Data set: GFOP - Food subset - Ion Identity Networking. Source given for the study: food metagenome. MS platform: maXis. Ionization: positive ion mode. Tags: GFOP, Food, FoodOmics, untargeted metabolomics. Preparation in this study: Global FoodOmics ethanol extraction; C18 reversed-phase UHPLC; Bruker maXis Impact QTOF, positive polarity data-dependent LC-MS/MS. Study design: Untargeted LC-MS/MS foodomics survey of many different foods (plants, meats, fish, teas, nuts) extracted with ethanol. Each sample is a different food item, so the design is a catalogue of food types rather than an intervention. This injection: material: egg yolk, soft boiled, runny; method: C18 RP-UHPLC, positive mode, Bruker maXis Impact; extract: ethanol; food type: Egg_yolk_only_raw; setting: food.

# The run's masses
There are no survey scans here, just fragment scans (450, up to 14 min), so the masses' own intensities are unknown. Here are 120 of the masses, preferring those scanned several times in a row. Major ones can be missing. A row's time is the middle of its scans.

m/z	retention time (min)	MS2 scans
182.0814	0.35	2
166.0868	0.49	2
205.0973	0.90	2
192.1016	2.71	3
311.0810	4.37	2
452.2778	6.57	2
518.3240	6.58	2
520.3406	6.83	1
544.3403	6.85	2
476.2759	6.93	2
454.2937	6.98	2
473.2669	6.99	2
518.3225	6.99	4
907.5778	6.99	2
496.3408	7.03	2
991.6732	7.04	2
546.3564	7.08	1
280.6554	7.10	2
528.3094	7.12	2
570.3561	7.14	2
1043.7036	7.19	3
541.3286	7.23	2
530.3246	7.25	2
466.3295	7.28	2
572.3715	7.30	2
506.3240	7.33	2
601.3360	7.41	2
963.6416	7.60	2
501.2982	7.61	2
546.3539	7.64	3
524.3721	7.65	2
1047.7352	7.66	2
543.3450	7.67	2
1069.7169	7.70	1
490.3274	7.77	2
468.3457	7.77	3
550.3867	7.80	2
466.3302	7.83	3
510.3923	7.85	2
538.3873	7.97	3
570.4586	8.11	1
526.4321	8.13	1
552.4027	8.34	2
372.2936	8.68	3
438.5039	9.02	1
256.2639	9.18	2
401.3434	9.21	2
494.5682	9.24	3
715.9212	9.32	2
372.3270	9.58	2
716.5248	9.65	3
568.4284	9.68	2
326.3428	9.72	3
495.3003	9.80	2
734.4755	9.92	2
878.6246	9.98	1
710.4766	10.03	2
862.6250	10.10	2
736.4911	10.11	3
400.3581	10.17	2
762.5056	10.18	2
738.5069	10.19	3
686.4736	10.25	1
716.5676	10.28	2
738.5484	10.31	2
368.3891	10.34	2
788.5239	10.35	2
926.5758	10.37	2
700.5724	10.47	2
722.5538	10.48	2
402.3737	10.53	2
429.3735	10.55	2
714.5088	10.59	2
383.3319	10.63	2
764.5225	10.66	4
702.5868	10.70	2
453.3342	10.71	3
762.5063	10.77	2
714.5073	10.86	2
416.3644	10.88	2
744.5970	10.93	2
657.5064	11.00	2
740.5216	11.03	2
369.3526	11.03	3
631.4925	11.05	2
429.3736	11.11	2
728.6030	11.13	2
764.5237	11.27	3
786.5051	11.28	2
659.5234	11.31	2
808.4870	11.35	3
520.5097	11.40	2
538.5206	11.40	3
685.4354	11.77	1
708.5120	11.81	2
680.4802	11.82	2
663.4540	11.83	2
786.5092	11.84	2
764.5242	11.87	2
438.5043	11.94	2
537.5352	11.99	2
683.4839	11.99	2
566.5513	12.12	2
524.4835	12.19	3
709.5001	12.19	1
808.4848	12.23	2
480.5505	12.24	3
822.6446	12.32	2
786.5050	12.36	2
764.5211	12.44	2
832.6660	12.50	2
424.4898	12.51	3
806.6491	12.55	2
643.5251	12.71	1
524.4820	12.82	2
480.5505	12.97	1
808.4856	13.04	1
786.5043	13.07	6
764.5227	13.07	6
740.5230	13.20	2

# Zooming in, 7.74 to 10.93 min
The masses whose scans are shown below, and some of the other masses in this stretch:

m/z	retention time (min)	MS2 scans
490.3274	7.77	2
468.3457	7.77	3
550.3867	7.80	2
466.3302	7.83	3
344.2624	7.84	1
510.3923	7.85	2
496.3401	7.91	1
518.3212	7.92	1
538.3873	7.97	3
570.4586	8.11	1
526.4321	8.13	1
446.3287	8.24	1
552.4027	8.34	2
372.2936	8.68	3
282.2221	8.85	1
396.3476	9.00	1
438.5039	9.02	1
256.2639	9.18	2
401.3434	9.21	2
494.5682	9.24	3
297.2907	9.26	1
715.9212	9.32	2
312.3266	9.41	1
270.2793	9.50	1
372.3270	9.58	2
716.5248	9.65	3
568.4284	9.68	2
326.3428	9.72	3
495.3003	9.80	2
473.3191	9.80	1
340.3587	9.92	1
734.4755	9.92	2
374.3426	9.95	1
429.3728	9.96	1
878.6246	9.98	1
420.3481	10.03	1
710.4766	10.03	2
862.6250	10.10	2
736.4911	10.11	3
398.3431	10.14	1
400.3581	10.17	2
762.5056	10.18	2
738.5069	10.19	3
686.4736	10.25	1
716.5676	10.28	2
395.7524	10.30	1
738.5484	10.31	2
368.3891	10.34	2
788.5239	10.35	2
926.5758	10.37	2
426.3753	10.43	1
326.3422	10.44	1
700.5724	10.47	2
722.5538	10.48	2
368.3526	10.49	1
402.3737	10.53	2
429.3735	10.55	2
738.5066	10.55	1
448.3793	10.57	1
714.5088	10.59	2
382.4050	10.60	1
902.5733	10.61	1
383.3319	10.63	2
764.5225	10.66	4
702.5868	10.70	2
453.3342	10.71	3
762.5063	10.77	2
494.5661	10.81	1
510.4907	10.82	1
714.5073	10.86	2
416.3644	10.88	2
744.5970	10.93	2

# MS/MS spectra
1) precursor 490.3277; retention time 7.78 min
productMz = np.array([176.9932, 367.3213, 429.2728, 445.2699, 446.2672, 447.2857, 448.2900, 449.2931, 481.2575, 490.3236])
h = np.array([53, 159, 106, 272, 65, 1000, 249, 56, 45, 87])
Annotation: A weak lead: LPE O-18:0, C23H50NO6P, [M+Na]+.
Annotated peaks: 176.9932 C3H7NaO5P+ | 429.2728 C21H43NaO5P+ (loss of C2H7NO) | 445.2699 C21H43NaO6P+ (loss of C2H7N) | 447.2857 C21H45NaO6P+ (loss of C2H5N) | 490.3236 C23H50NNaO6P+ precursor

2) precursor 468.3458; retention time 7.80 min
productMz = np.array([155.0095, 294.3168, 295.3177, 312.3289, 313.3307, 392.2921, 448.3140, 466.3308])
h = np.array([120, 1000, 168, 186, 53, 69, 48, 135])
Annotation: Appears at about the same time as scan 1, and together they fit one molecule, C23H50NO6P, as [M+Na]+ there and [M+H]+ here. Probably LPE O-18:0, C23H50NO6P, as [M+H]+. This scan alone may not settle the call.
Annotated peaks: 294.3168 C20H40N+ | 392.2921 C20H43NO4P+ (loss of C3H8O2)

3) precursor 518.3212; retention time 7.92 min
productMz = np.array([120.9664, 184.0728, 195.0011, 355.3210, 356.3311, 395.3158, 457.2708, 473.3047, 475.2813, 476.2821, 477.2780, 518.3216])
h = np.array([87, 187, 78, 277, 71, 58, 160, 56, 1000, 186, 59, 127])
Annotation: A weak lead: LPE 19:0, C24H50NO7P, [M+Na]+.
Annotated peaks: 355.3210 C22H43O3+ | 457.2708 C22H43NaO6P+ (loss of C2H7NO) | 475.2813 C22H45NaO7P+ (loss of C2H5N) | 518.3216 C24H50NNaO7P+ precursor

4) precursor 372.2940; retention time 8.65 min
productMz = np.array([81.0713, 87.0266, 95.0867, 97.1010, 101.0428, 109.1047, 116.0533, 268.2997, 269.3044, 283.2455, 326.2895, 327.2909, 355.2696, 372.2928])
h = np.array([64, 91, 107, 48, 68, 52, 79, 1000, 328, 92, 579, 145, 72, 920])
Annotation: C21H42NO2S+; most likely C21H41NO2S as [M+H]+. No structure assigned.

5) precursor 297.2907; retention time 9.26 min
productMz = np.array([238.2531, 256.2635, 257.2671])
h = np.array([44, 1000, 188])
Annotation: Tentative composition C18H37N2O+. Another ion of the same compound would help confirm this.
Annotated peaks: 238.2531 C16H32N+ (loss of C2H5NO) | 256.2635 C16H34NO+ (loss of C2H3N)

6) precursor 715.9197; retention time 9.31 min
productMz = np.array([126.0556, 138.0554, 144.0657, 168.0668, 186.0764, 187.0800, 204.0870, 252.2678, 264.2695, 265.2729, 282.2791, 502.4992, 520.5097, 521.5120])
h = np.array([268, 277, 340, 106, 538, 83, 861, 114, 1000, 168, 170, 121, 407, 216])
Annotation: By mass alone: 144.0657 C6H10NO3+, 138.0554 C7H8NO2+, 126.0556 C6H8NO2+.

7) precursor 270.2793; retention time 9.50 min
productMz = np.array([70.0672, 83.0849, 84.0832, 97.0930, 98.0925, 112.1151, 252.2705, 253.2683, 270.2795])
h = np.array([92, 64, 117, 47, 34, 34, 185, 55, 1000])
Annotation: The ion is C17H36NO+. This scan alone may not settle the call.

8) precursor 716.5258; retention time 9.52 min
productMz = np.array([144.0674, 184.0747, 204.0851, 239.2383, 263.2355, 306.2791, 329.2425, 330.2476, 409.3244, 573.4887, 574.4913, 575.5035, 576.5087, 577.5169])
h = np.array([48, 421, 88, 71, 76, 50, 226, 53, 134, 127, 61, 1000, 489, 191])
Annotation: The ion is C39H75NO8P+. This scan alone may not settle the call.

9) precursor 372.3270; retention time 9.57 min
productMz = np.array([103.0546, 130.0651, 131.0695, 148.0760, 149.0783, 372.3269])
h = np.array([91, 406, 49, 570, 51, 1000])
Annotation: C25H42NO+; most likely C25H41NO as [M+H]+. No structure assigned.
Structure candidates for C25H41NO [M+H]+, most likely first: 21% N-hexadecyl-3-phenylprop-2-enamide, CCCCCCCCCCCCCCCCNC(=O)C=Cc1ccccc1 | 15% CCCCCCCCCCCCCCCC[N+]([O-])=CC=Cc1ccccc1 (in silico) | 64% not listed
Annotated peaks: 103.0546 C8H7+ | 130.0651 C9H8N+ | 148.0760 C9H10NO+ | 372.3269 C25H42NO+ precursor

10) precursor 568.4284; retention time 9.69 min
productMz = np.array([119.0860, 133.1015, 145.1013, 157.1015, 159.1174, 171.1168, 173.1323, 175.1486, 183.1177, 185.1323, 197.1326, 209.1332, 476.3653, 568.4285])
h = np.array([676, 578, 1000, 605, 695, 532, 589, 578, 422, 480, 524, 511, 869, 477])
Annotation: By mass alone: 173.1323 C13H17+, 171.1168 C13H15+, 159.1174 C12H15+, 157.1015 C12H13+, 145.1013 C11H13+, 133.1015 C10H13+, 119.0860 C9H11+. Candidate ion formulas, none certain: C36H59NO2P+, score 0.15.

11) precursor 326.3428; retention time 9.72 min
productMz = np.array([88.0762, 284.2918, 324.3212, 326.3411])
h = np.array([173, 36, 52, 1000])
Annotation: Tentative composition C21H44NO+. This scan alone may not settle the call.
Structure candidates for C21H43NO [M+H]+, most likely first: 13% N-propan-2-yloctadecanamide, CCCCCCCCCCCCCCCCCC(=O)NC(C)C | 7% 16-methyl-N-propan-2-ylheptadecanamide, CC(C)CCCCCCCCCCCCCCC(=O)NC(C)C | 80% not listed
Annotated peaks: 88.0762 C4H10NO+ | 326.3411 C21H44NO+ precursor

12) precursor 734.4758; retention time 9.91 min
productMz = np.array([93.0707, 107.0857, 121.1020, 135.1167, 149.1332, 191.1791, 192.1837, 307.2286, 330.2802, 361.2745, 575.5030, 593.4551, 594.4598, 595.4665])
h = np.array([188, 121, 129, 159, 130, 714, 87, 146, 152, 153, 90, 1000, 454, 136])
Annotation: The ion is C41H69NO8P+. Likely class: Glycerophospholipids.
Annotated peaks: 93.0707 C7H9+ | 107.0857 C8H11+ | 121.1020 C9H13+ | 135.1167 C10H15+ | 149.1332 C11H17+ | 191.1791 C14H23+ | 330.2802 C22H36NO+ | 361.2745 C23H37O3+ | 575.5030 C37H67O4+

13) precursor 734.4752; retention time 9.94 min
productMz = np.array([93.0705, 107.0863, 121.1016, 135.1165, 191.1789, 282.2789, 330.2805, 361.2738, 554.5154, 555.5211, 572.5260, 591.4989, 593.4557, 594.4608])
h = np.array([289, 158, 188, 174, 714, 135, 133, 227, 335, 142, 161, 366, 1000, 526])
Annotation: Tentative composition C41H69NO8P+. Likely class: Glycerophospholipids.
Annotated peaks: 93.0705 C7H9+ | 107.0863 C8H11+ | 121.1016 C9H13+ | 135.1165 C10H15+ | 191.1789 C14H23+ | 282.2789 C18H36NO+ | 330.2805 C22H36NO+ | 361.2738 C23H37O3+ | 591.4989 C37H67O5+

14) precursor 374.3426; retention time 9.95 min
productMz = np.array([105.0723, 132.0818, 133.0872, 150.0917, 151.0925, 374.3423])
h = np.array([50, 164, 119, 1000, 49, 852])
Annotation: Tentative composition C25H44NO+.
Annotated peaks: 132.0818 C9H10N+ | 150.0917 C9H12NO+ | 374.3423 C25H44NO+ precursor

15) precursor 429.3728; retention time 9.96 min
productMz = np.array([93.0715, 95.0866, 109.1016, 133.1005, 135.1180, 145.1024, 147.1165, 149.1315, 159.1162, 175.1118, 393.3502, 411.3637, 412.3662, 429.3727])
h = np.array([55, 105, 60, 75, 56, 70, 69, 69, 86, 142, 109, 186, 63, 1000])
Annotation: The ion is C29H49O2+. This scan alone may not settle the call.

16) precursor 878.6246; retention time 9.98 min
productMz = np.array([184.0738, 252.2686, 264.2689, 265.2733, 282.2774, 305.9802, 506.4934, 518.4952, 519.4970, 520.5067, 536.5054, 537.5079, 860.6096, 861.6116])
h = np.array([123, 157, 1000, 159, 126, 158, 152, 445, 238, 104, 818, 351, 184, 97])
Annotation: A weak lead: Hex2Cer 34:1;O3, C46H87NO14, [M+H]+.
Annotated peaks: 252.2686 C17H34N+ | 264.2689 C18H34N+ | 506.4934 C33H64NO2+ | 518.4952 C34H64NO2+ | 536.5054 C34H66NO3+ | 860.6096 C46H86NO13+ (loss of H2O)

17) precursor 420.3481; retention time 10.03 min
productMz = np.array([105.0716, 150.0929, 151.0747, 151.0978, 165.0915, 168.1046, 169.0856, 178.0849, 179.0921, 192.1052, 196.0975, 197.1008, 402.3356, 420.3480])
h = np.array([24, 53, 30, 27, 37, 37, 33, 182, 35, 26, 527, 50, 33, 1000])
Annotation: By mass alone: 165.0915 C10H13O2+, 151.0978 C7H11N4+.

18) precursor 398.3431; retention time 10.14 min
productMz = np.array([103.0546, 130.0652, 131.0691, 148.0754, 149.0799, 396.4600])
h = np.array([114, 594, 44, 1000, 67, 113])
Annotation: Candidate ion formulas, none certain: C27H44NO+, score 0.72. If right, neutral C27H43NO, [M+H]+. If C27H44NO+: fragment formulas: 148.0754 C9H10NO+, 130.0652 C9H8N+, 103.0546 C8H7+.

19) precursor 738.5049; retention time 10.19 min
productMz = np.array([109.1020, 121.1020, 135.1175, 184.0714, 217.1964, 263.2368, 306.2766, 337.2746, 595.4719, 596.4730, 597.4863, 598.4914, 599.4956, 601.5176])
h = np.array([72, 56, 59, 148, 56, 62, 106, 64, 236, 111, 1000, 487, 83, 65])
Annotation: The ion is C41H73NO8P+.

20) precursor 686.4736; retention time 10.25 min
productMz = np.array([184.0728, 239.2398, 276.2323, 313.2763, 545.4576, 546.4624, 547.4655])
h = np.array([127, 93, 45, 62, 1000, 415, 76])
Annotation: Tentative composition C37H69NO8P+. Likely class: Glycerophospholipids.
Annotated peaks: 184.0728 C5H15NO4P+ | 276.2323 C18H30NO+ | 545.4576 C35H61O4+

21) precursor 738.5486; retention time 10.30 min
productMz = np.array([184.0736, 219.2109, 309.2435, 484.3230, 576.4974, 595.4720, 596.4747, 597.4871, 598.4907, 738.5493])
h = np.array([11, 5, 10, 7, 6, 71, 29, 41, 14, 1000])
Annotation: Tentative composition C40H77NNaO9+. Another ion of the same compound would help confirm this.
Annotated peaks: 219.2109 C16H27+ | 309.2435 C19H33O3+ | 576.4974 C34H67NNaO4+ | 738.5493 C40H77NNaO9+ precursor

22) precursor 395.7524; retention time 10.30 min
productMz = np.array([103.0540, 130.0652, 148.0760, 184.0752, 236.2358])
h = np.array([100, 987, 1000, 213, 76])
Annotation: By mass alone: 130.0652 C9H8N+, 103.0540 C8H7+.

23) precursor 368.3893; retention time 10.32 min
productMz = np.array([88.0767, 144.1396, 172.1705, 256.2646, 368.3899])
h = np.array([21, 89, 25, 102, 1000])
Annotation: [M+H]+ of C24H49NO; a weak lead is N-octylhexadecanamide, CCCCCCCCCCCCCCCC(=O)NCCCCCCCC or something close to it.
Structure candidates for C24H49NO [M+H]+, most likely first: 39% N-octylhexadecanamide, CCCCCCCCCCCCCCCC(=O)NCCCCCCCC | 16% N-hexadecyloctanamide, CCCCCCCCCCCCCCCCNC(=O)CCCCCCC | 6% N,N-dioctyloctanamide, CCCCCCCCN(CCCCCCCC)C(=O)CCCCCCC | 3% 2-ethyl-N,N-bis(2-ethylhexyl)hexanamide, CCCCC(CC)CN(CC(CC)CCCC)C(=O)C(CC)CCCC | 36% not listed
Annotated peaks: 88.0767 C4H10NO+ | 172.1705 C10H22NO+ | 256.2646 C16H34NO+ | 368.3899 C24H50NO+ precursor

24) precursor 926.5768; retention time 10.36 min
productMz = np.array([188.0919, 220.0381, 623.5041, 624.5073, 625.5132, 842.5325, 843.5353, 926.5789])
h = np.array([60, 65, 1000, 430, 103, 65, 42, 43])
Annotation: [M+H]+ of C49H84NO13P; a weak lead is CCC=CCC=CCC=CCC=CCC=CCC=CCCC(=O)OC(COC(=O)CCCCCCCCCCCCCCC)COP(=O)(O)OCCNCC1(O)OCC(O)C(O)C1O or something close to it. Likely class: Glycerophospholipids.
Annotated peaks: 188.0919 C8H14NO4+ | 220.0381 C7H11NO5P+ | 842.5325 C48H77NO9P+ | 926.5789 C49H85NO13P+ precursor

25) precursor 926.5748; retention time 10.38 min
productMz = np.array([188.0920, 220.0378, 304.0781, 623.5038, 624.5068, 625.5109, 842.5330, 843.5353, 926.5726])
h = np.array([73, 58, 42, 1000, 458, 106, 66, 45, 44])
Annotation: [M+H]+ of C49H84NO13P; a weak lead is CCC=CCC=CCC=CCC=CCC=CCC=CCCC(=O)OC(COC(=O)CCCCCCCCCCCCCCC)COP(=O)(O)OCCNCC1(O)OCC(O)C(O)C1O or something close to it. Likely class: Glycerophospholipids.
Annotated peaks: 188.0920 C8H14NO4+ | 220.0378 C7H11NO5P+ | 842.5330 C48H77NO9P+ | 926.5726 C49H85NO13P+ precursor

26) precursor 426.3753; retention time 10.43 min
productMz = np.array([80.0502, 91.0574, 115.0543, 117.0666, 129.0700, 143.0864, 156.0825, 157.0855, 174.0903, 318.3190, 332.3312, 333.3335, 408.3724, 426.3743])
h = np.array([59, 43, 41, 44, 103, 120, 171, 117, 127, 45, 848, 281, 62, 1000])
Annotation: By mass alone: 143.0864 C11H11+, 129.0700 C10H9+, 80.0502 C5H6N+.

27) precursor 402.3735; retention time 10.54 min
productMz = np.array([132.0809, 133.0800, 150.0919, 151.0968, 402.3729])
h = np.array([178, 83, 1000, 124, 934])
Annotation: C27H48NO+; most likely C27H47NO as [M+H]+. No structure assigned.
Structure candidates for C27H47NO [M+H]+, most likely first: 18% N-octadecyl-3-phenylpropanamide, CCCCCCCCCCCCCCCCCCNC(=O)CCc1ccccc1 | 11% CCCCCCCCCCCCCCCCCCNC(=O)c1ccc(CC)cc1 (in silico) | 71% not listed
Annotated peaks: 132.0809 C9H10N+ | 150.0919 C9H12NO+ | 402.3729 C27H48NO+ precursor

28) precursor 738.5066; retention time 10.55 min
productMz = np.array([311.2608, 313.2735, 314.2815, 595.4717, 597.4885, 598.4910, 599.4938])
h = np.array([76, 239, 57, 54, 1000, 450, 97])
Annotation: PE 36:5, C41H72NO8P, [M+H]+; phosphatidylethanolamine by its class-specific fragments. Only the total of carbons and double bonds is known.
Annotated peaks: 313.2735 C19H37O3+ | 597.4885 C39H65O4+

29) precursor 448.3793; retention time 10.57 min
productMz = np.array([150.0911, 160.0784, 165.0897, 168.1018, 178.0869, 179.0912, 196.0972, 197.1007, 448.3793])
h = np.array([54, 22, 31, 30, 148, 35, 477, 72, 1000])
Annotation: Candidate ion formulas, none certain: C28H50NO3+, score 0.85. If right, neutral C28H49NO3, [M+H]+. If C28H50NO3+: assigned product ions: 196.0972 C10H14NO3+, 178.0869 C10H12NO2+, 168.1018 C9H14NO2+, 150.0911 C9H12NO+.

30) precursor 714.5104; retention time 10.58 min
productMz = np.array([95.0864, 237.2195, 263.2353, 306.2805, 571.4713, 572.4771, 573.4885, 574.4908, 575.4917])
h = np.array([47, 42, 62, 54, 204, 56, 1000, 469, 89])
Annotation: PE 34:3, C39H72NO8P, [M+H]+; phosphatidylethanolamine by its class-specific fragments.
Annotated peaks: 95.0864 C7H11+ | 306.2805 C20H36NO+ | 571.4713 C37H63O4+ | 573.4885 C37H65O4+

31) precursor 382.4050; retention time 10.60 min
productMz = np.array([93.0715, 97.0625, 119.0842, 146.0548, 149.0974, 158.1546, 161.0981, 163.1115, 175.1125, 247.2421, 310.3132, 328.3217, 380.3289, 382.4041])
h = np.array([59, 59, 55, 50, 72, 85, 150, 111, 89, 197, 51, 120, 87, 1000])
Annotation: By mass alone: 158.1546 C9H20NO+.

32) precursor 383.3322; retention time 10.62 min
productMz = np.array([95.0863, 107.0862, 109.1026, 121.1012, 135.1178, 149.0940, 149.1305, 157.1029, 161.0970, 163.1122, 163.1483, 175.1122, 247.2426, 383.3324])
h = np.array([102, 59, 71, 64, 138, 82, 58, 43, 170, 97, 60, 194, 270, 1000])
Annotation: Tentatively CC(C)CCCC(C)C1CCC2C3=CC=C4CC(=O)CCC4(C)C3CCC21C (C27H42O, [M+H]+). Likely class: Steroids and steroid derivatives.
Structure candidates for C27H42O [M+H]+, most likely first: 65% CC(C)CCCC(C)C1CCC2C3=CC=C4CC(=O)CCC4(C)C3CCC21C | 10% 3,5-cholestadien-7-one, CC(C)CCCC(C)C1CCC2C3C(=O)C=C4C=CCCC4(C)C3CCC12C | 25% not listed
Annotated peaks: 95.0863 C7H11+ | 107.0862 C8H11+ | 121.1012 C9H13+ | 135.1178 C10H15+ | 161.0970 C11H13O+ | 163.1122 C11H15O+ | 163.1483 C12H19+ | 175.1122 C12H15O+ | 247.2426 C18H31+ | 383.3324 C27H43O+ precursor

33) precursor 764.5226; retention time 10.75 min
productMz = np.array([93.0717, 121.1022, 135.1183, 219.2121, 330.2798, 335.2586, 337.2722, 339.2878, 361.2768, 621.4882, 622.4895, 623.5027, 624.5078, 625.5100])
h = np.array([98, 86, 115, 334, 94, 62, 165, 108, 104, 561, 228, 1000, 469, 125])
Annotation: Level 3: PE 38:6 | C43H74NO8P | [M+H]+.
Annotated peaks: 121.1022 C9H13+ | 330.2798 C22H36NO+ | 335.2586 C21H35O3+ | 361.2768 C26H35N+•

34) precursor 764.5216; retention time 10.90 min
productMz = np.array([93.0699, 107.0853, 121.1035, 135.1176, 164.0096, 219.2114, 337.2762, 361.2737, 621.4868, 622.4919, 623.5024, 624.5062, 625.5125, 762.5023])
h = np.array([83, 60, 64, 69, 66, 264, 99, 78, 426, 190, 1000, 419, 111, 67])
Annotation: PE 38:6, C43H74NO8P, [M+H]+; phosphatidylethanolamine by its class-specific fragments.
Annotated peaks: 93.0699 C7H9+ | 107.0853 C8H11+ | 135.1176 C10H15+ | 219.2114 C16H27+ | 361.2737 C23H37O3+

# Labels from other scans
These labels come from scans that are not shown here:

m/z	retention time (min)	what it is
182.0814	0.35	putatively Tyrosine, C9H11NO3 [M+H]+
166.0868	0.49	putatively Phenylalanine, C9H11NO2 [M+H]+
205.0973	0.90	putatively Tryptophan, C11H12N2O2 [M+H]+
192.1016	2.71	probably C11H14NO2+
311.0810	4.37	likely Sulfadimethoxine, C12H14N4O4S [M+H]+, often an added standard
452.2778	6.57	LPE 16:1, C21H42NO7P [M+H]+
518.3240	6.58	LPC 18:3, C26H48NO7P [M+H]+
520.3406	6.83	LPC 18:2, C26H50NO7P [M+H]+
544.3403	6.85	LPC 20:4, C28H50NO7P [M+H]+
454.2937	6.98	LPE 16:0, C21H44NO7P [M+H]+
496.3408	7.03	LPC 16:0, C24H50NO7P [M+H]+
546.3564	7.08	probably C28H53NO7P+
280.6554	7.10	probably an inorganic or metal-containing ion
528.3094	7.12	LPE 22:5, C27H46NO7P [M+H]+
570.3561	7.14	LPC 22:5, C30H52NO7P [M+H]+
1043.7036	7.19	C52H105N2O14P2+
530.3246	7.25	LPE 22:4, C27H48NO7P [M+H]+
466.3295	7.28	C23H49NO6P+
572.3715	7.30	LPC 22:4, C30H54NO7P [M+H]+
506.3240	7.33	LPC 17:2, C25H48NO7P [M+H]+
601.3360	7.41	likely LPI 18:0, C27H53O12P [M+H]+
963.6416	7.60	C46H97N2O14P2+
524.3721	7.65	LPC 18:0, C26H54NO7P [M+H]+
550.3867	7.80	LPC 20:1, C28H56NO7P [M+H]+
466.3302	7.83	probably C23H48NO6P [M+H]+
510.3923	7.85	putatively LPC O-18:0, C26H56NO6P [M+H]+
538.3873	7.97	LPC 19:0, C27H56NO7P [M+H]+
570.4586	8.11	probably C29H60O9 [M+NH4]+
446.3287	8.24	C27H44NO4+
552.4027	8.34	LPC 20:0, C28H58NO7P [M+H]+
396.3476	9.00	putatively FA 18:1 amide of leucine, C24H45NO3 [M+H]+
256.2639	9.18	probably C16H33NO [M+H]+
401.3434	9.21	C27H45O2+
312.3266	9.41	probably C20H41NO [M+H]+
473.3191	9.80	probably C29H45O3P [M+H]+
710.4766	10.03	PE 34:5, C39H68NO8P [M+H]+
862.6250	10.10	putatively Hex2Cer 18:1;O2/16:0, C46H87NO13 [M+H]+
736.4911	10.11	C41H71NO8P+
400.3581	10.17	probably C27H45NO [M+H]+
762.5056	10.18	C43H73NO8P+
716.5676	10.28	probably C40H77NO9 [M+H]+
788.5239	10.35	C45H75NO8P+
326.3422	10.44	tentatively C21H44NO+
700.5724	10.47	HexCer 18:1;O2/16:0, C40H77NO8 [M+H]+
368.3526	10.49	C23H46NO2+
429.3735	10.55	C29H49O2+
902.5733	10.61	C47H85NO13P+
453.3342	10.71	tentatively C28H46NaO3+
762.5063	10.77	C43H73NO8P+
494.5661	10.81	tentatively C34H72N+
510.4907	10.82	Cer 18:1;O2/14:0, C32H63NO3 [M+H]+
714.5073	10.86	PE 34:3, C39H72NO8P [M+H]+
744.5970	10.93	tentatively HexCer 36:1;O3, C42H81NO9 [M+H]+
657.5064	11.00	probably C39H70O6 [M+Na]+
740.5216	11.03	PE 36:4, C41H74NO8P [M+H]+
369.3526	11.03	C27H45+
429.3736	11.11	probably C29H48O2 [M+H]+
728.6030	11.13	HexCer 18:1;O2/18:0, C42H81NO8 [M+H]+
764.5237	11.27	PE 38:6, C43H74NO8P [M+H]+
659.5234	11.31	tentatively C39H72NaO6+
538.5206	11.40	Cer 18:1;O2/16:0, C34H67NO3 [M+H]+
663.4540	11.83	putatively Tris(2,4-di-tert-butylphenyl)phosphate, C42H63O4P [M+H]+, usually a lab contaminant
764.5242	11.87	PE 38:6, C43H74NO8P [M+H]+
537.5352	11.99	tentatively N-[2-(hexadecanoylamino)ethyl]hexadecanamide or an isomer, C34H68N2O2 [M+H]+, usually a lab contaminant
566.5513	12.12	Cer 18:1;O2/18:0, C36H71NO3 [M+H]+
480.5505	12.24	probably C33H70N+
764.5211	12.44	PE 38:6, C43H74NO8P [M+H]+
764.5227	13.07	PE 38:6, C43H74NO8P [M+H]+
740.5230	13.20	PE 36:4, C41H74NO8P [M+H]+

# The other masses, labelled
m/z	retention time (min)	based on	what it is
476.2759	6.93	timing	probably [M+Na]+ of the molecule that gives 454.2937 (LPE 16:0)
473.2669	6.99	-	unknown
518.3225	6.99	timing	probably [M+Na]+ of the molecule that gives 496.3408 (LPC 16:0)
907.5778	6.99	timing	probably [2M+H]+ of the molecule that gives 454.2937 (LPE 16:0)
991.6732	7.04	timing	probably [2M+H]+ of the molecule that gives 496.3408 (LPC 16:0)
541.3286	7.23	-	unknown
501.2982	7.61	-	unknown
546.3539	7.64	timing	probably [M+Na]+ of the molecule that gives 524.3721 (LPC 18:0)
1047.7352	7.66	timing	probably [2M+H]+ of the molecule that gives 524.3721 (LPC 18:0)
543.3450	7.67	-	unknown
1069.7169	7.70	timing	probably [2M+Na]+ of the molecule that gives 524.3721 (LPC 18:0)
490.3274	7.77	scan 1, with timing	probably [M+Na]+ of the molecule that gives 468.3457 (likely LPE O-18:0)
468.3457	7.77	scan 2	likely LPE O-18:0, C23H50NO6P [M+H]+
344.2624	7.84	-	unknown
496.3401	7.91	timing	probably [M+H]+ of the molecule that gives 518.3212 (tentatively LPE 19:0)
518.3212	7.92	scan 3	tentatively LPE 19:0, C24H50NO7P [M+Na]+
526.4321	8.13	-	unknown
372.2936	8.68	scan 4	probably C21H41NO2S [M+H]+
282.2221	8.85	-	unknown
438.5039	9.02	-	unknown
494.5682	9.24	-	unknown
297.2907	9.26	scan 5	tentatively C18H37N2O+
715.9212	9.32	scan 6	unknown
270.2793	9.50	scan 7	probably C17H36NO+
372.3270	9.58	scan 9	probably C25H41NO [M+H]+
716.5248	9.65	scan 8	probably C39H75NO8P+
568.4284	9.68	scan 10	unknown
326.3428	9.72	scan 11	tentatively C21H44NO+
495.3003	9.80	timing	probably [M+Na]+ of the molecule that gives 473.3191 (C29H45O3P)
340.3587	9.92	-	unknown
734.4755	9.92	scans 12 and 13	C41H69NO8P+
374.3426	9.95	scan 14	tentatively C25H44NO+
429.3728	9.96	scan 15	probably C29H49O2+
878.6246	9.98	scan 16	tentatively Hex2Cer 34:1;O3, C46H87NO14 [M+H]+
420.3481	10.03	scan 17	unknown
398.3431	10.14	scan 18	unknown
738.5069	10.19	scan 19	probably C41H73NO8P+
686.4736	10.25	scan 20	tentatively C37H69NO8P+
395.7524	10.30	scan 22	unknown
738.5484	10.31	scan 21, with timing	probably [M+Na]+ of the molecule that gives 716.5676 (C40H77NO9)
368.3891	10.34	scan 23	tentatively N-octylhexadecanamide or an isomer, C24H49NO [M+H]+, usually a lab contaminant
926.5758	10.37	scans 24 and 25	tentatively CCC=CCC=CCC=CCC=CCC=CCC=CCCC(=O)OC(COC(=O)CCCCCCCCCCCCCCC)COP(=O)(O)OCCNCC1(O)OCC(O)C(O)C1O or an isomer, C49H84NO13P [M+H]+
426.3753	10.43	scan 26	unknown
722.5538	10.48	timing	probably [M+Na]+ of the molecule that gives 700.5724 (HexCer 18:1;O2/16:0)
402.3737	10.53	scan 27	probably C27H47NO [M+H]+
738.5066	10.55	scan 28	PE 36:5, C41H72NO8P [M+H]+
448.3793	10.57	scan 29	unknown
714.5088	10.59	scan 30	PE 34:3, C39H72NO8P [M+H]+
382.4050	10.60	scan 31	unknown
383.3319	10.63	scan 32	tentatively CC(C)CCCC(C)C1CCC2C3=CC=C4CC(=O)CCC4(C)C3CCC21C, C27H42O [M+H]+
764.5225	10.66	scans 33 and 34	PE 38:6, C43H74NO8P [M+H]+
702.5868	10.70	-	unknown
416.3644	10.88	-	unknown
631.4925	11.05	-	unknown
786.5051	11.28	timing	probably [M+Na]+ of the molecule that gives 764.5237 (PE 38:6)
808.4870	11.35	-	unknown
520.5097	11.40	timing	probably [M+H-H2O]+ of the molecule that gives 538.5206 (Cer 18:1;O2/16:0)
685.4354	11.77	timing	probably [M+Na]+ of the molecule that gives 663.4540 (putatively Tris(2,4-di-tert-butylphenyl)phosphate), usually a lab contaminant
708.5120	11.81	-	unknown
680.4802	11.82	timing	probably [M+NH4]+ of the molecule that gives 663.4540 (putatively Tris(2,4-di-tert-butylphenyl)phosphate), usually a lab contaminant
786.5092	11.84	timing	probably [M+Na]+ of the molecule that gives 764.5242 (PE 38:6)
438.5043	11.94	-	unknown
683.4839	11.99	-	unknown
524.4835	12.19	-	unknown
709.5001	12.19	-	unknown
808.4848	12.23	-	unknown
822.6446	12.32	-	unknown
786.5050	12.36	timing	probably [M+Na]+ of the molecule that gives 764.5211 (PE 38:6)
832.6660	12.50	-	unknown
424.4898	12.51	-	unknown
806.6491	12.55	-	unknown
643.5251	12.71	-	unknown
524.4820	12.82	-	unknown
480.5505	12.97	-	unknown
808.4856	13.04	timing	probably [M+2Na-H]+ of the molecule that gives 764.5227 (PE 38:6)
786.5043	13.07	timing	probably [M+Na]+ of the molecule that gives 764.5227 (PE 38:6)

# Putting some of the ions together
- At 6.98 min, 3 masses probably come from one molecule, LPE 16:0 (C21H44NO7P): 454.2937 [M+H]+, 476.2759 [M+Na]+ and 907.5778 [2M+H]+.
- At 7.03 min, 3 masses probably come from one molecule, LPC 16:0 (C24H50NO7P): 496.3408 [M+H]+, 518.3225 [M+Na]+ and 991.6732 [2M+H]+.
- At 7.65 min, 4 masses probably come from one molecule, LPC 18:0 (C26H54NO7P): 524.3721 [M+H]+, 546.3539 [M+Na]+, 1047.7352 [2M+H]+ and 1069.7169 [2M+Na]+.
- At 7.77 min, 2 masses probably come from one molecule, likely LPE O-18:0 (C23H50NO6P): 468.3457 [M+H]+ and 490.3274 [M+Na]+.
- At 7.92 min, 2 masses probably come from one molecule, tentatively LPE 19:0 (C24H50NO7P): 518.3212 [M+Na]+ and 496.3401 [M+H]+.
- At 9.80 min, 2 masses probably come from one molecule, C29H45O3P: 473.3191 [M+H]+ and 495.3003 [M+Na]+.
- At 10.28 min, 2 masses probably come from one molecule, C40H77NO9: 716.5676 [M+H]+ and 738.5484 [M+Na]+.
- At 10.47 min, 2 masses probably come from one molecule, HexCer 18:1;O2/16:0 (C40H77NO8): 700.5724 [M+H]+ and 722.5538 [M+Na]+.
- At 11.27 min, 2 masses probably come from one molecule, PE 38:6 (C43H74NO8P): 764.5237 [M+H]+ and 786.5051 [M+Na]+.
- At 11.40 min, 2 masses probably come from one molecule, Cer 18:1;O2/16:0 (C34H67NO3): 538.5206 [M+H]+ and 520.5097 [M+H-H2O]+.
- At 11.83 min, 3 masses probably come from one molecule, putatively Tris(2,4-di-tert-butylphenyl)phosphate (C42H63O4P), usually a lab contaminant: 663.4540 [M+H]+, 685.4354 [M+Na]+ and 680.4802 [M+NH4]+.
- At 11.87 min, 2 masses probably come from one molecule, PE 38:6 (C43H74NO8P): 764.5242 [M+H]+ and 786.5092 [M+Na]+.
- At 12.44 min, 2 masses probably come from one molecule, PE 38:6 (C43H74NO8P): 764.5211 [M+H]+ and 786.5050 [M+Na]+.
- At 13.07 min, 3 masses probably come from one molecule, PE 38:6 (C43H74NO8P): 764.5227 [M+H]+, 786.5043 [M+Na]+ and 808.4856 [M+2Na-H]+.